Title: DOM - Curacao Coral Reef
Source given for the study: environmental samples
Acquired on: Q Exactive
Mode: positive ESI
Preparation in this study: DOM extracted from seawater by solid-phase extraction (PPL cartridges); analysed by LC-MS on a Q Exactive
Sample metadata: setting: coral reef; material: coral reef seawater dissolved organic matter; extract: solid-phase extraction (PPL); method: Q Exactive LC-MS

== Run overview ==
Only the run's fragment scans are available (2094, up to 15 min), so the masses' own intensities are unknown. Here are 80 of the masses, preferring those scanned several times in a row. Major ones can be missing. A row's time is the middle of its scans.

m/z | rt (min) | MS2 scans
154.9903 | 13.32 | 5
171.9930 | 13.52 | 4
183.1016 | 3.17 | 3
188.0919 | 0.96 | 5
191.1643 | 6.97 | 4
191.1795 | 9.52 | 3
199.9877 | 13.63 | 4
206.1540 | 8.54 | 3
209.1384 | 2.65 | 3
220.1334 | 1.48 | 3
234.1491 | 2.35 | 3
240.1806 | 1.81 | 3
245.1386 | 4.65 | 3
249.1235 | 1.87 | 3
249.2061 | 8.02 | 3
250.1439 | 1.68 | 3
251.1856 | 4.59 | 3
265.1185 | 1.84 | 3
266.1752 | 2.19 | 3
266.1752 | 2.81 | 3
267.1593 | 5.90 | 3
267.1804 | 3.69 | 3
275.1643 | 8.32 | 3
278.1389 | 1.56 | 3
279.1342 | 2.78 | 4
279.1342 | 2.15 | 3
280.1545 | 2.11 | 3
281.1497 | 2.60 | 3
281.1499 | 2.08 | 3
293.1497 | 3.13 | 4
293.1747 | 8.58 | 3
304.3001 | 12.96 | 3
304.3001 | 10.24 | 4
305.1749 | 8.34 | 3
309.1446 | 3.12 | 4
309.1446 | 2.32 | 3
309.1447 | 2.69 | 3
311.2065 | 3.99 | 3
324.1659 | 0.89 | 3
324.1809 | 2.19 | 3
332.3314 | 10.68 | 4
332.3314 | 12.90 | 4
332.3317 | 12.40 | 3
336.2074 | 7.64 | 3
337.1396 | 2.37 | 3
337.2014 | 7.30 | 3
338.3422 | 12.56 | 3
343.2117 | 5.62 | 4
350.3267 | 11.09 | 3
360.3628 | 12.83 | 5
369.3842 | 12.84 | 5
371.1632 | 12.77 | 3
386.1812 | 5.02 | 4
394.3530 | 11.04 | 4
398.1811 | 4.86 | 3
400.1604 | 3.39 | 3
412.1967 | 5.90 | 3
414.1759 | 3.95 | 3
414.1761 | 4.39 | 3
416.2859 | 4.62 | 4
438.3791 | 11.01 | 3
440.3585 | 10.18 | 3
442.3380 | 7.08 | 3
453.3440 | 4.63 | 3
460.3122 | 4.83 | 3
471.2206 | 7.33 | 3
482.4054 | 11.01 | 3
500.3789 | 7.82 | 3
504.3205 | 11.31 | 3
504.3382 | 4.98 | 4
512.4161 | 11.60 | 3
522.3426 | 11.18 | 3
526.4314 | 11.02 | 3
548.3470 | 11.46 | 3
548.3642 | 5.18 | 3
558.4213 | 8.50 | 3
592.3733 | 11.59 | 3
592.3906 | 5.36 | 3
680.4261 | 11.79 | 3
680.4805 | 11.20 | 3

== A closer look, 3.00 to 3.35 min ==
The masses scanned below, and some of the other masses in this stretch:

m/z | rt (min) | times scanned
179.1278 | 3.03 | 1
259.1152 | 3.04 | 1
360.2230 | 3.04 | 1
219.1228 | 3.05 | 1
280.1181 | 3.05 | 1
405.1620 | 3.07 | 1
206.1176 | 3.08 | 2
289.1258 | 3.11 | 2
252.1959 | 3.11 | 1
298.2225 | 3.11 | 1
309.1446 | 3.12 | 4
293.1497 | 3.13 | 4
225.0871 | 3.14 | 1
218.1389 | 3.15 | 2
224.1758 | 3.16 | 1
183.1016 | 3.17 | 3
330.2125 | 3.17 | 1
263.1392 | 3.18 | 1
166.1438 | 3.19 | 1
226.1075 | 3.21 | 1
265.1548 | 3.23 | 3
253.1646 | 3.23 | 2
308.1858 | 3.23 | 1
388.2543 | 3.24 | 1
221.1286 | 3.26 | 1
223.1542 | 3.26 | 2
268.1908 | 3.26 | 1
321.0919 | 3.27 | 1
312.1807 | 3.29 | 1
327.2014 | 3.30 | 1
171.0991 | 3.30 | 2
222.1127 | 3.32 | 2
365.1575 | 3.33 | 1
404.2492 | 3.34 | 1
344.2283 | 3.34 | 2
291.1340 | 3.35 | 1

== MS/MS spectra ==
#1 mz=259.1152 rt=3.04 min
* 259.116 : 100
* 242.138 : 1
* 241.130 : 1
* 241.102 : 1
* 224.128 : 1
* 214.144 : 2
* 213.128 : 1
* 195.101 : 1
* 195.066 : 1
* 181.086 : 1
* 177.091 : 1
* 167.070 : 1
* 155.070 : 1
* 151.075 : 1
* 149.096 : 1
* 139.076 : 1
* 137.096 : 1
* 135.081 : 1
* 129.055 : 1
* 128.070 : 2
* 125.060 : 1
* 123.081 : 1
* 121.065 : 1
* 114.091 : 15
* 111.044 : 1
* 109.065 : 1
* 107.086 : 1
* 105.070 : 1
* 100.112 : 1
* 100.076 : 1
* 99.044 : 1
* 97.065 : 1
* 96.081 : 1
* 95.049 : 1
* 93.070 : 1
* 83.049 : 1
The ion is C10H20NaO6+. This ion alone may not settle the call.

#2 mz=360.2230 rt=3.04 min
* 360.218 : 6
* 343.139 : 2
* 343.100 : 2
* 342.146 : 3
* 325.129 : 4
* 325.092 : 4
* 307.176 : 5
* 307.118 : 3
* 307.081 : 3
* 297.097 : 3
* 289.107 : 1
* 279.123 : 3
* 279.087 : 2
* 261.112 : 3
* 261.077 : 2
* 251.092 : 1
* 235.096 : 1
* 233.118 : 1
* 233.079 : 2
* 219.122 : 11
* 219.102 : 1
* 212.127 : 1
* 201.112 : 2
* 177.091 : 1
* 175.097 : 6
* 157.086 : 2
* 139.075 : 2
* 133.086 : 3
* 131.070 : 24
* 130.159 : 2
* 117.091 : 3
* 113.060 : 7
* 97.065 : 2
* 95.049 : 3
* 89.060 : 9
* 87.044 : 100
The ion is C14H34NO9+. This ion alone may not settle the call.
Annotated peaks:
- m/z 307.176 C14H27O7+ (2 H2O + NH3 lost)
- m/z 175.097 C8H15O4+
- m/z 131.070 C6H11O3+
- m/z 113.060 C6H9O2+
- m/z 89.060 C4H9O2+
- m/z 87.044 C4H7O2+

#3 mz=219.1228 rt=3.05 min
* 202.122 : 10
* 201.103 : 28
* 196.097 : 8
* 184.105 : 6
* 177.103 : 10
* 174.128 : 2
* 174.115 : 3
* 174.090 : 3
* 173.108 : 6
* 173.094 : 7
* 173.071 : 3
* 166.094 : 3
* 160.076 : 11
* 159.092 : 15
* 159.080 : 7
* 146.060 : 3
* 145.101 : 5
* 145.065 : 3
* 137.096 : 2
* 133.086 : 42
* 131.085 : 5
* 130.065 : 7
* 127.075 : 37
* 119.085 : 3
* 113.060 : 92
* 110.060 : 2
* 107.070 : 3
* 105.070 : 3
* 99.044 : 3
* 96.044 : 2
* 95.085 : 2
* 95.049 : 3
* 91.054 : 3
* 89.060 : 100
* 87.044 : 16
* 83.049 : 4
Low-mass fragments fit 173.108 C11H13N2+, 159.092 C10H11N2+, 133.086 C6H13O3+, 130.065 C9H8N+, 127.075 C7H11O2+, 113.060 C6H9O2+, 89.060 C4H9O2+, 87.044 C4H7O2+. Commonly read as 159.092 (tryptophan immonium), 133.086 (polyethylene glycol unit), 89.060 (polyethylene glycol unit), though other structures fit. Tentative formulas, best first: C10H19O5+ 0.49.

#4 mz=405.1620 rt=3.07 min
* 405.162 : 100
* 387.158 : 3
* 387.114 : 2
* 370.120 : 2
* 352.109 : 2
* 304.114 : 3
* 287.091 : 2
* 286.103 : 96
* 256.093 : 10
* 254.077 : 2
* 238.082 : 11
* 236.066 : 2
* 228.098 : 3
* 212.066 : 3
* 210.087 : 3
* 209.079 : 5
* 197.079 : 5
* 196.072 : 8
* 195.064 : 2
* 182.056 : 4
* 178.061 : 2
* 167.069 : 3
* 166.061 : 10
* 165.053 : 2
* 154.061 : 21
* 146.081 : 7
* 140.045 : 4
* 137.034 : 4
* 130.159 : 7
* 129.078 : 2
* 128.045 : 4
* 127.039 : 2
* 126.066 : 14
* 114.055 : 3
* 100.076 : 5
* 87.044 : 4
Low-mass fragments fit 154.061 C6H8N3O2+, 146.081 C6H12NO3+, 130.159 C8H20N+, 126.066 C5H8N3O+. Tentative formulas, best first: C15H25N4O9+ 0.43.

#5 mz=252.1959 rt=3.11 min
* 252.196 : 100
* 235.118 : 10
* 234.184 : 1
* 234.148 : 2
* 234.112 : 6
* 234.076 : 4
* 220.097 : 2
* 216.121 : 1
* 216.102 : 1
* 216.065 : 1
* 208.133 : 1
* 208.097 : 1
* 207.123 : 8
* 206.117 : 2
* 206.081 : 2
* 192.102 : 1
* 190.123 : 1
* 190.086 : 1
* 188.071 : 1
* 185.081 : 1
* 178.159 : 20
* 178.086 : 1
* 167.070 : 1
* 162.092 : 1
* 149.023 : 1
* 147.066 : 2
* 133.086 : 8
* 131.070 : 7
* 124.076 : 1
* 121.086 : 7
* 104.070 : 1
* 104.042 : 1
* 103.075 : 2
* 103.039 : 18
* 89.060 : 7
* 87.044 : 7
Best ion formula, uncertain: C15H26NO2+.

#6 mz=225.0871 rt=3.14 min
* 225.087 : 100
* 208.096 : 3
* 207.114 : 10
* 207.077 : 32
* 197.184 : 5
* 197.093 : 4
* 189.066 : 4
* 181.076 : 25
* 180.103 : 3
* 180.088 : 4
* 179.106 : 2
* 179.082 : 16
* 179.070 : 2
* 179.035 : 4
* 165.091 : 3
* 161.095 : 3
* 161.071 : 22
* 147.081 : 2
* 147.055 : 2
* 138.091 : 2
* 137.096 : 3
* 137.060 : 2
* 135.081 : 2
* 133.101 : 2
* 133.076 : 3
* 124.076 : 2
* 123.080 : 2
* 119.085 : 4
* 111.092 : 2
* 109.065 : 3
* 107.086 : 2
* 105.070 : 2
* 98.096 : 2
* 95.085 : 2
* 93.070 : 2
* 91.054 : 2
Likely formula C10H12N2O4 ([M+H]+, ion C10H13N2O4+).
Annotated peaks:
- m/z 225.087 C10H13N2O4+ precursor
- m/z 207.077 C10H11N2O3+ (H2O lost)
- m/z 197.093 C9H13N2O3+ (CO lost)
- m/z 189.066 C10H9N2O2+ (2 H2O lost)
- m/z 179.082 C9H11N2O2+ (CH2O2 lost)
- m/z 179.035 C9H7O4+ (CH6N2 lost)
- m/z 161.071 C9H9N2O+ (CH2O2 + H2O lost)
- m/z 147.055 C8H7N2O+ (C2H6O3 lost)
- m/z 138.091 C8H12NO+ (C2HNO3 lost)
- m/z 137.096 C9H13O+ (CN2O3 lost)
- m/z 137.060 C8H9O2+ (C2H4N2O2 lost)
- m/z 135.081 C9H11O+ (CH2N2O3 lost)
- m/z 133.076 C8H9N2+ (C2H4O4 lost)
- m/z 124.076 C7H10NO+ (C3H3NO3 lost)
- m/z 123.080 C8H11O+ (C2H2N2O3 lost)
- m/z 119.085 C9H11+ (CH2N2O4 lost)
- m/z 111.092 C6H11N2+ (C4H2O4 lost)
- m/z 109.065 C7H9O+ (C3H4N2O3 lost)
- m/z 107.086 C8H11+ (C2H2N2O4 lost)
- m/z 105.070 C8H9+ (C2H4N2O4 lost)
- m/z 95.085 C7H11+ (C3H2N2O4 lost)
- m/z 93.070 C7H9+ (C3H4N2O4 lost)
- m/z 91.054 C7H7+ (C3H6N2O4 lost)

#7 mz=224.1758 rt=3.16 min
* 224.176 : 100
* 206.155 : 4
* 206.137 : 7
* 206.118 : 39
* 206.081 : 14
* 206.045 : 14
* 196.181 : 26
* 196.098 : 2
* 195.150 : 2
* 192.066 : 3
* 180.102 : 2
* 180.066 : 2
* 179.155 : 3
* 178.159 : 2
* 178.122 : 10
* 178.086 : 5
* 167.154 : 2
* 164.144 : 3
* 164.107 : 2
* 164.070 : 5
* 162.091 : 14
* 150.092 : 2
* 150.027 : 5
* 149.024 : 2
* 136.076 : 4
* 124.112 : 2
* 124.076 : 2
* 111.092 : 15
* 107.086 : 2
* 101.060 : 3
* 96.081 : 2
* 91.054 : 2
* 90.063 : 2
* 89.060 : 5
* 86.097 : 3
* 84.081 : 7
Losses from the precursor: CO to 196.181. Low-mass fragments fit 164.144 C11H18N+, 164.107 C10H14NO+, 150.092 C9H12NO+, 136.076 C8H10NO+, 124.076 C7H10NO+, 111.092 C6H11N2+, 96.081 C6H10N+, 86.097 C5H12N+, 84.081 C5H10N+. Commonly read as 84.081 (lysine or pipecolate immonium), though other structures fit.

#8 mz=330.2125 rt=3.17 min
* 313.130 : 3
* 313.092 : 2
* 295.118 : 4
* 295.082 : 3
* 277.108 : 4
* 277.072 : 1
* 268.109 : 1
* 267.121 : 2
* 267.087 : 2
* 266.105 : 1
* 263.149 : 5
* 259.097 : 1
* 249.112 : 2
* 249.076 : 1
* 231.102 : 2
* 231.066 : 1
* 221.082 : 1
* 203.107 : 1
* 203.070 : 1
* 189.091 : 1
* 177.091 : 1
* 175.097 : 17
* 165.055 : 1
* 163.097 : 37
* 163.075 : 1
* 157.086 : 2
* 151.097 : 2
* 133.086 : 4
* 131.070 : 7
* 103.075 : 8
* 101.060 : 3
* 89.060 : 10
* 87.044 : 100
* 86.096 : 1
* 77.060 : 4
Likely formula C13H28O8 ([M+NH4]+, ion C13H32NO8+).
Annotated peaks:
- m/z 263.149 C12H23O6+
- m/z 175.097 C8H15O4+
- m/z 163.097 C7H15O4+
- m/z 131.070 C6H11O3+
- m/z 103.075 C5H11O2+
- m/z 89.060 C4H9O2+
- m/z 87.044 C4H7O2+
- m/z 77.060 C3H9O2+

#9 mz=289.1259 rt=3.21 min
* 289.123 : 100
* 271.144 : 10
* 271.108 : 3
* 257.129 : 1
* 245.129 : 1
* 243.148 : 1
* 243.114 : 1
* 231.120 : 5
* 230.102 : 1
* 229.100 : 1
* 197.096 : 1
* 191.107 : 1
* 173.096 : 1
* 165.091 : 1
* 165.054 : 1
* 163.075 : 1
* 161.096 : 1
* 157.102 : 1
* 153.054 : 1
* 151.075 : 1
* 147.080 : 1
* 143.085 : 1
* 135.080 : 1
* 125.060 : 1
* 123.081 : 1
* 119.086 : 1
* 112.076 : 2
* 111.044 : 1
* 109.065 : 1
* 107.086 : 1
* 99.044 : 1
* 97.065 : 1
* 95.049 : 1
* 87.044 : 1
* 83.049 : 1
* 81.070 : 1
Low-mass fragments fit 157.102 C12H13+, 153.054 C8H9O3+, 143.085 C11H11+, 135.080 C9H11O+, 125.060 C7H9O2+, 123.081 C8H11O+, 119.086 C9H11+, 112.076 C6H10NO+, 111.044 C6H7O2+, 109.065 C7H9O+, 107.086 C8H11+, 99.044 C5H7O2+, 97.065 C6H9O+, 95.049 C6H7O+, 87.044 C4H7O2+, 83.049 C5H7O+, 81.070 C6H9+.

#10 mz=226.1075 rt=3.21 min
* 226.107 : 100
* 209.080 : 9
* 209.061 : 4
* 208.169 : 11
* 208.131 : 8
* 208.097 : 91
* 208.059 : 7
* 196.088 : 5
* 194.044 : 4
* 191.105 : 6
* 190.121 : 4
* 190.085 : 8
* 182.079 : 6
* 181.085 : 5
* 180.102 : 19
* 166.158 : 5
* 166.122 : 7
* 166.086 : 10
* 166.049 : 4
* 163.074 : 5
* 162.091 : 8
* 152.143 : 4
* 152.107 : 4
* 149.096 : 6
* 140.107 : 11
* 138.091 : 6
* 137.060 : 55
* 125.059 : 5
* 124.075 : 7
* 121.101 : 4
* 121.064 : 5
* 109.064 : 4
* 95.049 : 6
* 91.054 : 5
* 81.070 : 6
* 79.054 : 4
Likely formula C11H15NO4 ([M+H]+, ion C11H16NO4+).
Annotated peaks:
- m/z 226.107 C11H16NO4+ precursor
- m/z 209.080 C11H13O4+ (NH3 lost)
- m/z 208.097 C11H14NO3+ (H2O lost)
- m/z 190.085 C11H12NO2+ (2 H2O lost)
- m/z 180.102 C10H14NO2+ (CH2O2 lost)
- m/z 166.086 C9H12NO2+ (C2H4O2 lost)
- m/z 163.074 C10H11O2+ (CH5NO2 lost)
- m/z 162.091 C10H12NO+ (CH2O2 + H2O lost)
- m/z 152.107 C9H14NO+ (C2H2O3 lost)
- m/z 149.096 C10H13O+ (CH3NO3 lost)
- m/z 140.107 C8H14NO+ (C3H2O3 lost)
- m/z 138.091 C8H12NO+ (C3H4O3 lost)
- m/z 137.060 C8H9O2+ (C3H7NO2 lost)
- m/z 125.059 C7H9O2+ (C4H7NO2 lost)
- m/z 124.075 C7H10NO+ (C4H6O3 lost)
- m/z 121.101 C9H13+ (C2H3NO4 lost)
- m/z 121.064 C8H9O+ (C3H7NO3 lost)
- m/z 109.064 C7H9O+ (C4H7NO3 lost)
- m/z 95.049 C6H7O+ (C5H9NO3 lost)
- m/z 91.054 C7H7+ (C4H9NO4 lost)
- m/z 81.070 C6H9+ (C5H7NO4 lost)
- m/z 79.054 C6H7+ (C5H9NO4 lost)

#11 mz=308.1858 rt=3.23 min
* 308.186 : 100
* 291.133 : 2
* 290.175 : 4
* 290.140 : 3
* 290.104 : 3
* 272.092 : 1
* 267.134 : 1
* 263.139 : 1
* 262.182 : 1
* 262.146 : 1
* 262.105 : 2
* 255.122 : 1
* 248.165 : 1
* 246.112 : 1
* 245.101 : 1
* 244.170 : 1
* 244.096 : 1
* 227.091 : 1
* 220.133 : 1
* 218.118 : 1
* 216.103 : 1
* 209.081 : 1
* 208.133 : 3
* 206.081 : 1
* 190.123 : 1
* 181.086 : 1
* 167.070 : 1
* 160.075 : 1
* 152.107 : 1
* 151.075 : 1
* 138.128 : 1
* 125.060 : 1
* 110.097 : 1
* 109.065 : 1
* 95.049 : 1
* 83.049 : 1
The ion is C17H26NO4+.
Annotated peaks:
- m/z 308.186 C17H26NO4+ precursor
- m/z 290.175 C17H24NO3+ (H2O lost)
- m/z 248.165 C15H22NO2+ (C2H4O2 lost)
- m/z 246.112 C14H16NO3+
- m/z 244.170 C16H22NO+ (CH2O2 + H2O lost)
- m/z 220.133 C13H18NO2+ (C4H8O2 lost)
- m/z 218.118 C13H16NO2+ (C4H10O2 lost)
- m/z 209.081 C11H13O4+ (C6H13N lost)
- m/z 208.133 C12H18NO2+ (C5H8O2 lost)
- m/z 206.081 C11H12NO3+ (C6H14O lost)
- m/z 190.123 C12H16NO+ (C5H10O3 lost)
- m/z 181.086 C10H13O3+ (C7H13NO lost)
- m/z 167.070 C9H11O3+ (C8H15NO lost)
- m/z 160.075 C10H10NO+ (C7H16O3 lost)
- m/z 152.107 C9H14NO+ (C8H12O3 lost)
- m/z 151.075 C9H11O2+ (C8H15NO2 lost)
- m/z 138.128 C9H16N+ (C8H10O4 lost)
- m/z 125.060 C7H9O2+ (C10H17NO2 lost)
- m/z 110.097 C7H12N+ (C10H14O4 lost)
- m/z 109.065 C7H9O+ (C10H17NO3 lost)
- m/z 95.049 C6H7O+
- m/z 83.049 C5H7O+

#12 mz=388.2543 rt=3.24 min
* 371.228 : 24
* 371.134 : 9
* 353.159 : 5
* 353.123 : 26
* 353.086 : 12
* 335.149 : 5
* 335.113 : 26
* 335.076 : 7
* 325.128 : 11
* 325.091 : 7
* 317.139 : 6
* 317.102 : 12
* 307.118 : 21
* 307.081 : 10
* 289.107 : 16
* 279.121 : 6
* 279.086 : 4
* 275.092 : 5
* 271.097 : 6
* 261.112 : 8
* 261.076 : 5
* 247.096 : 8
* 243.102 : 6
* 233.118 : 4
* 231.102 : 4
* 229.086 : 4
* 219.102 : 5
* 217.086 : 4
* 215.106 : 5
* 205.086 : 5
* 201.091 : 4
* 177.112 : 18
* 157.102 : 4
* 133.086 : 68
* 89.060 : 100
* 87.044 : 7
[M+NH4]+ of C16H34O9; best candidate, uncertain: Octaethylene glycol, OCCOCCOCCOCCOCCOCCOCCOCCO.
Structure candidates for C16H34O9 [M+NH4]+, most likely first:
- Octaethylene glycol, OCCOCCOCCOCCOCCOCCOCCOCCO (0.60)
- not listed (0.40)
Annotated peaks:
- m/z 371.228 C16H35O9+ (NH3 lost)
- m/z 205.086 C12H13O3+
- m/z 201.091 C13H13O2+
- m/z 177.112 C8H17O4+
- m/z 157.102 C12H13+
- m/z 133.086 C6H13O3+
- m/z 89.060 C4H9O2+
- m/z 87.044 C4H7O2+

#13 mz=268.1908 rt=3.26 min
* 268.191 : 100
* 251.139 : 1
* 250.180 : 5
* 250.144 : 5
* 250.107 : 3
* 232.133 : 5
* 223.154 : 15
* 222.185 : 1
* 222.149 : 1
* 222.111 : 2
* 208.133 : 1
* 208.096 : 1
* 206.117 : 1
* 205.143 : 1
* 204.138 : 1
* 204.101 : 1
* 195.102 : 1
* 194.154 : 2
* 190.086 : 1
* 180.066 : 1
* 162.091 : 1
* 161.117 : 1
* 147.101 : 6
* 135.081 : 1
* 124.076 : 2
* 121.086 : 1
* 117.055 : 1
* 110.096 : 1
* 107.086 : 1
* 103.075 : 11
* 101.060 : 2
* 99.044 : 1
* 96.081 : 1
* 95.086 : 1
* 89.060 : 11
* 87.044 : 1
Best ion formula, uncertain: C15H26NO3+.
Annotated peaks:
- m/z 268.191 C15H26NO3+ precursor
- m/z 250.180 C15H24NO2+ (H2O lost)
- m/z 222.185 C14H24NO+ (CH2O2 lost)
- m/z 222.149 C13H20NO2+ (C2H6O lost)
- m/z 208.133 C12H18NO2+ (C3H8O lost)
- m/z 206.117 C12H16NO2+
- m/z 204.138 C13H18NO+
- m/z 195.102 C11H15O3+ (C4H11N lost)
- m/z 194.154 C12H20NO+ (C3H6O2 lost)
- m/z 161.117 C8H17O3+ (C7H9N lost)
- m/z 147.101 C7H15O3+ (C8H11N lost)
- m/z 135.081 C9H11O+ (C6H15NO2 lost)
- m/z 124.076 C7H10NO+ (C8H16O2 lost)
- m/z 121.086 C5H13O3+ (C10H13N lost)
- m/z 117.055 C5H9O3+ (C10H17N lost)
- m/z 110.096 C7H12N+ (C8H14O3 lost)
- m/z 107.086 C8H11+ (C7H15NO3 lost)
- m/z 103.075 C5H11O2+ (C10H15NO lost)
- m/z 101.060 C5H9O2+ (C10H17NO lost)
- m/z 99.044 C5H7O2+ (C10H19NO lost)
- m/z 96.081 C6H10N+ (C9H16O3 lost)
- m/z 95.086 C7H11+ (C8H15NO3 lost)
- m/z 87.044 C4H7O2+ (C11H19NO lost)

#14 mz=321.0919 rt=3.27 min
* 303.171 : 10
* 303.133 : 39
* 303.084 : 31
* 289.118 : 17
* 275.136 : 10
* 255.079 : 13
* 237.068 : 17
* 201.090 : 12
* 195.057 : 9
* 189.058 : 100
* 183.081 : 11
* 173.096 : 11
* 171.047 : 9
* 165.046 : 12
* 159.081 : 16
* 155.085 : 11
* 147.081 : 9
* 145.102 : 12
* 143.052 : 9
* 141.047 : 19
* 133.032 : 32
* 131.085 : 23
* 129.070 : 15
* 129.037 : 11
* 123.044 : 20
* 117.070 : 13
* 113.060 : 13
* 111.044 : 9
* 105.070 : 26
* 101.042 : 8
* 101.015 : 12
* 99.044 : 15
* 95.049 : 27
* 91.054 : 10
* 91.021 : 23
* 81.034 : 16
Low-mass fragments fit 155.085 C12H11+, 145.102 C11H13+, 131.085 C10H11+, 129.070 C10H9+, 123.044 C7H7O2+, 117.070 C9H9+, 113.060 C6H9O2+, 111.044 C6H7O2+, 105.070 C8H9+, 99.044 C5H7O2+, 95.049 C6H7O+, 91.054 C7H7+, 81.034 C5H5O+.

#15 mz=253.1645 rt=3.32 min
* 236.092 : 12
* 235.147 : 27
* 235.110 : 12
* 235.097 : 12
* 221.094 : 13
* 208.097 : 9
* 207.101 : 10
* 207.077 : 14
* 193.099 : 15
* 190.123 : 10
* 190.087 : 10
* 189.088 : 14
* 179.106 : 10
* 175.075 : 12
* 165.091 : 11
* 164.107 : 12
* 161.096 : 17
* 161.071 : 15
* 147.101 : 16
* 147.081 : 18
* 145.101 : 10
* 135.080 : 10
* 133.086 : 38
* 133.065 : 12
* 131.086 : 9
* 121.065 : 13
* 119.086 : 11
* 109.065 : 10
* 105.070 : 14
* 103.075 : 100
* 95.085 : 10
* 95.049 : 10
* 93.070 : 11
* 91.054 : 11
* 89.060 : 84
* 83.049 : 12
Low-mass fragments fit 164.107 C10H14NO+, 133.086 C6H13O3+, 103.075 C5H11O2+, 89.060 C4H9O2+. Commonly read as 133.086 (polyethylene glycol unit), 89.060 (polyethylene glycol unit), though other structures fit. Tentative formulas, best first: C11H25O6+ 0.26.

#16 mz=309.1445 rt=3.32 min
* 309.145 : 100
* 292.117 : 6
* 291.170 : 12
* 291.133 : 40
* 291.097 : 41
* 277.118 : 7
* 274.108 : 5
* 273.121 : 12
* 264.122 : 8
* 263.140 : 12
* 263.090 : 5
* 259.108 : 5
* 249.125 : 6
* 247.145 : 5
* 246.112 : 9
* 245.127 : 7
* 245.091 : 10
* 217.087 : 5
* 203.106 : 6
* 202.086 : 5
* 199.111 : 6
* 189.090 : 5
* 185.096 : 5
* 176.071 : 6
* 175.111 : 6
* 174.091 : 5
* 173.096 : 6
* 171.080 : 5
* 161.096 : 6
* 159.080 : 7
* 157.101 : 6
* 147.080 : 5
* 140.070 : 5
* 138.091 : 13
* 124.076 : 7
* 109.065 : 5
The ion is C15H21N2O5+.
Annotated peaks:
- m/z 309.145 C15H21N2O5+ precursor
- m/z 292.117 C15H18NO5+ (NH3 lost)
- m/z 291.133 C15H19N2O4+ (H2O lost)
- m/z 277.118 C14H17N2O4+ (CH4O lost)
- m/z 274.108 C15H16NO4+ (H2O + NH3 lost)
- m/z 264.122 C14H18NO4+ (CH3NO lost)
- m/z 259.108 C14H15N2O3+
- m/z 247.145 C14H19N2O2+ (CH2O3 lost)
- m/z 246.112 C14H16NO3+ (CH5NO2 lost)
- m/z 245.091 C13H13N2O3+
- m/z 217.087 C13H13O3+ (C2H8N2O2 lost)
- m/z 203.106 C13H15O2+ (C2H6N2O3 lost)
- m/z 202.086 C12H12NO2+ (C3H9NO3 lost)
- m/z 199.111 C14H15O+ (CH6N2O4 lost)
- m/z 189.090 C12H13O2+ (C3H8N2O3 lost)
- m/z 185.096 C13H13O+ (C2H8N2O4 lost)
- m/z 176.071 C10H10NO2+ (C5H11NO3 lost)
- m/z 175.111 C12H15O+ (C3H6N2O4 lost)
- m/z 174.091 C11H12NO+ (C4H9NO4 lost)
- m/z 173.096 C12H13O+ (C3H8N2O4 lost)
- m/z 171.080 C12H11O+ (C3H10N2O4 lost)
- m/z 161.096 C11H13O+ (C4H8N2O4 lost)
- m/z 159.080 C11H11O+ (C4H10N2O4 lost)
- m/z 157.101 C12H13+ (C3H8N2O5 lost)
- m/z 147.080 C10H11O+ (C5H10N2O4 lost)
- m/z 140.070 C7H10NO2+ (C8H11NO3 lost)
- m/z 138.091 C8H12NO+ (C7H9NO4 lost)
- m/z 124.076 C7H10NO+ (C8H11NO4 lost)
- m/z 109.065 C7H9O+

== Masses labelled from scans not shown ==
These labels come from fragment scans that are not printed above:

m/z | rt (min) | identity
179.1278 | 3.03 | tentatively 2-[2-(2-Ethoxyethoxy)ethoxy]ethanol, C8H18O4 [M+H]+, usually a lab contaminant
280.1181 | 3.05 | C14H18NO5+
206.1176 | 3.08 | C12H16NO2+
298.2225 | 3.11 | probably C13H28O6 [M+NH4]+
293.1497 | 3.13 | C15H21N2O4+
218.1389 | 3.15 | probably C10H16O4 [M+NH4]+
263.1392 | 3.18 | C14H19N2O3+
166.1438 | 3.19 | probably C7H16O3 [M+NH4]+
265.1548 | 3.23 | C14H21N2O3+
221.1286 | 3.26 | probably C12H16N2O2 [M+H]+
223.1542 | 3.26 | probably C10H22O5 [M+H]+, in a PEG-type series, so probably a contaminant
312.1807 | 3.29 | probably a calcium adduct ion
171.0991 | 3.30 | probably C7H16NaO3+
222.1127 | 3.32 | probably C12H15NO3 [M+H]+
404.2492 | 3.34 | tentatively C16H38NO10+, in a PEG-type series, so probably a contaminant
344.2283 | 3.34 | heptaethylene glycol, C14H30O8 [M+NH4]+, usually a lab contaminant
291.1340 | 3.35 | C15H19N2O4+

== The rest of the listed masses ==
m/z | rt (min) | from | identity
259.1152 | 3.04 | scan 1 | probably C10H20NaO6+
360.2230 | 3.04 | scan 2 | probably C14H34NO9+, in a PEG-type series, so probably a contaminant
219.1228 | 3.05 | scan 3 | unknown
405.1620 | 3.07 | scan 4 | unknown
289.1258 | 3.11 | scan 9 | unknown
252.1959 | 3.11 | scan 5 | tentatively C15H26NO2+
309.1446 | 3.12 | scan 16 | C15H21N2O5+
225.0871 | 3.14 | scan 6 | probably C10H12N2O4 [M+H]+
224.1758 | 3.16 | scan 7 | unknown
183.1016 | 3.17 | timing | probably [M+H-H2O]+ of the molecule that gives 218.1389 (C10H16O4)
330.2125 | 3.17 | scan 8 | probably C13H28O8 [M+NH4]+
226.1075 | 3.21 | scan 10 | probably C11H15NO4 [M+H]+
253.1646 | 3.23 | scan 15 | unknown
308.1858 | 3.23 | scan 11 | C17H26NO4+
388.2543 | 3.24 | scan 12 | tentatively Octaethylene glycol, C16H34O9 [M+NH4]+, usually a lab contaminant
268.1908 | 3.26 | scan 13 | tentatively C15H26NO3+
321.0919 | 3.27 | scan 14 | unknown
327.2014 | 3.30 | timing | probably [M+H]+ of the molecule that gives 344.2283 (heptaethylene glycol), usually a lab contaminant
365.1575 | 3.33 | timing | probably [M+K]+ of the molecule that gives 344.2283 (heptaethylene glycol), usually a lab contaminant

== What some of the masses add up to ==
- At 3.15 min, 2 masses probably come from one molecule, C10H16O4: 218.1389 [M+NH4]+ and 183.1016 [M+H-H2O]+.
- At 3.34 min, 3 masses probably come from one molecule, heptaethylene glycol (C14H30O8), usually a lab contaminant: 344.2283 [M+NH4]+, 327.2014 [M+H]+ and 365.1575 [M+K]+.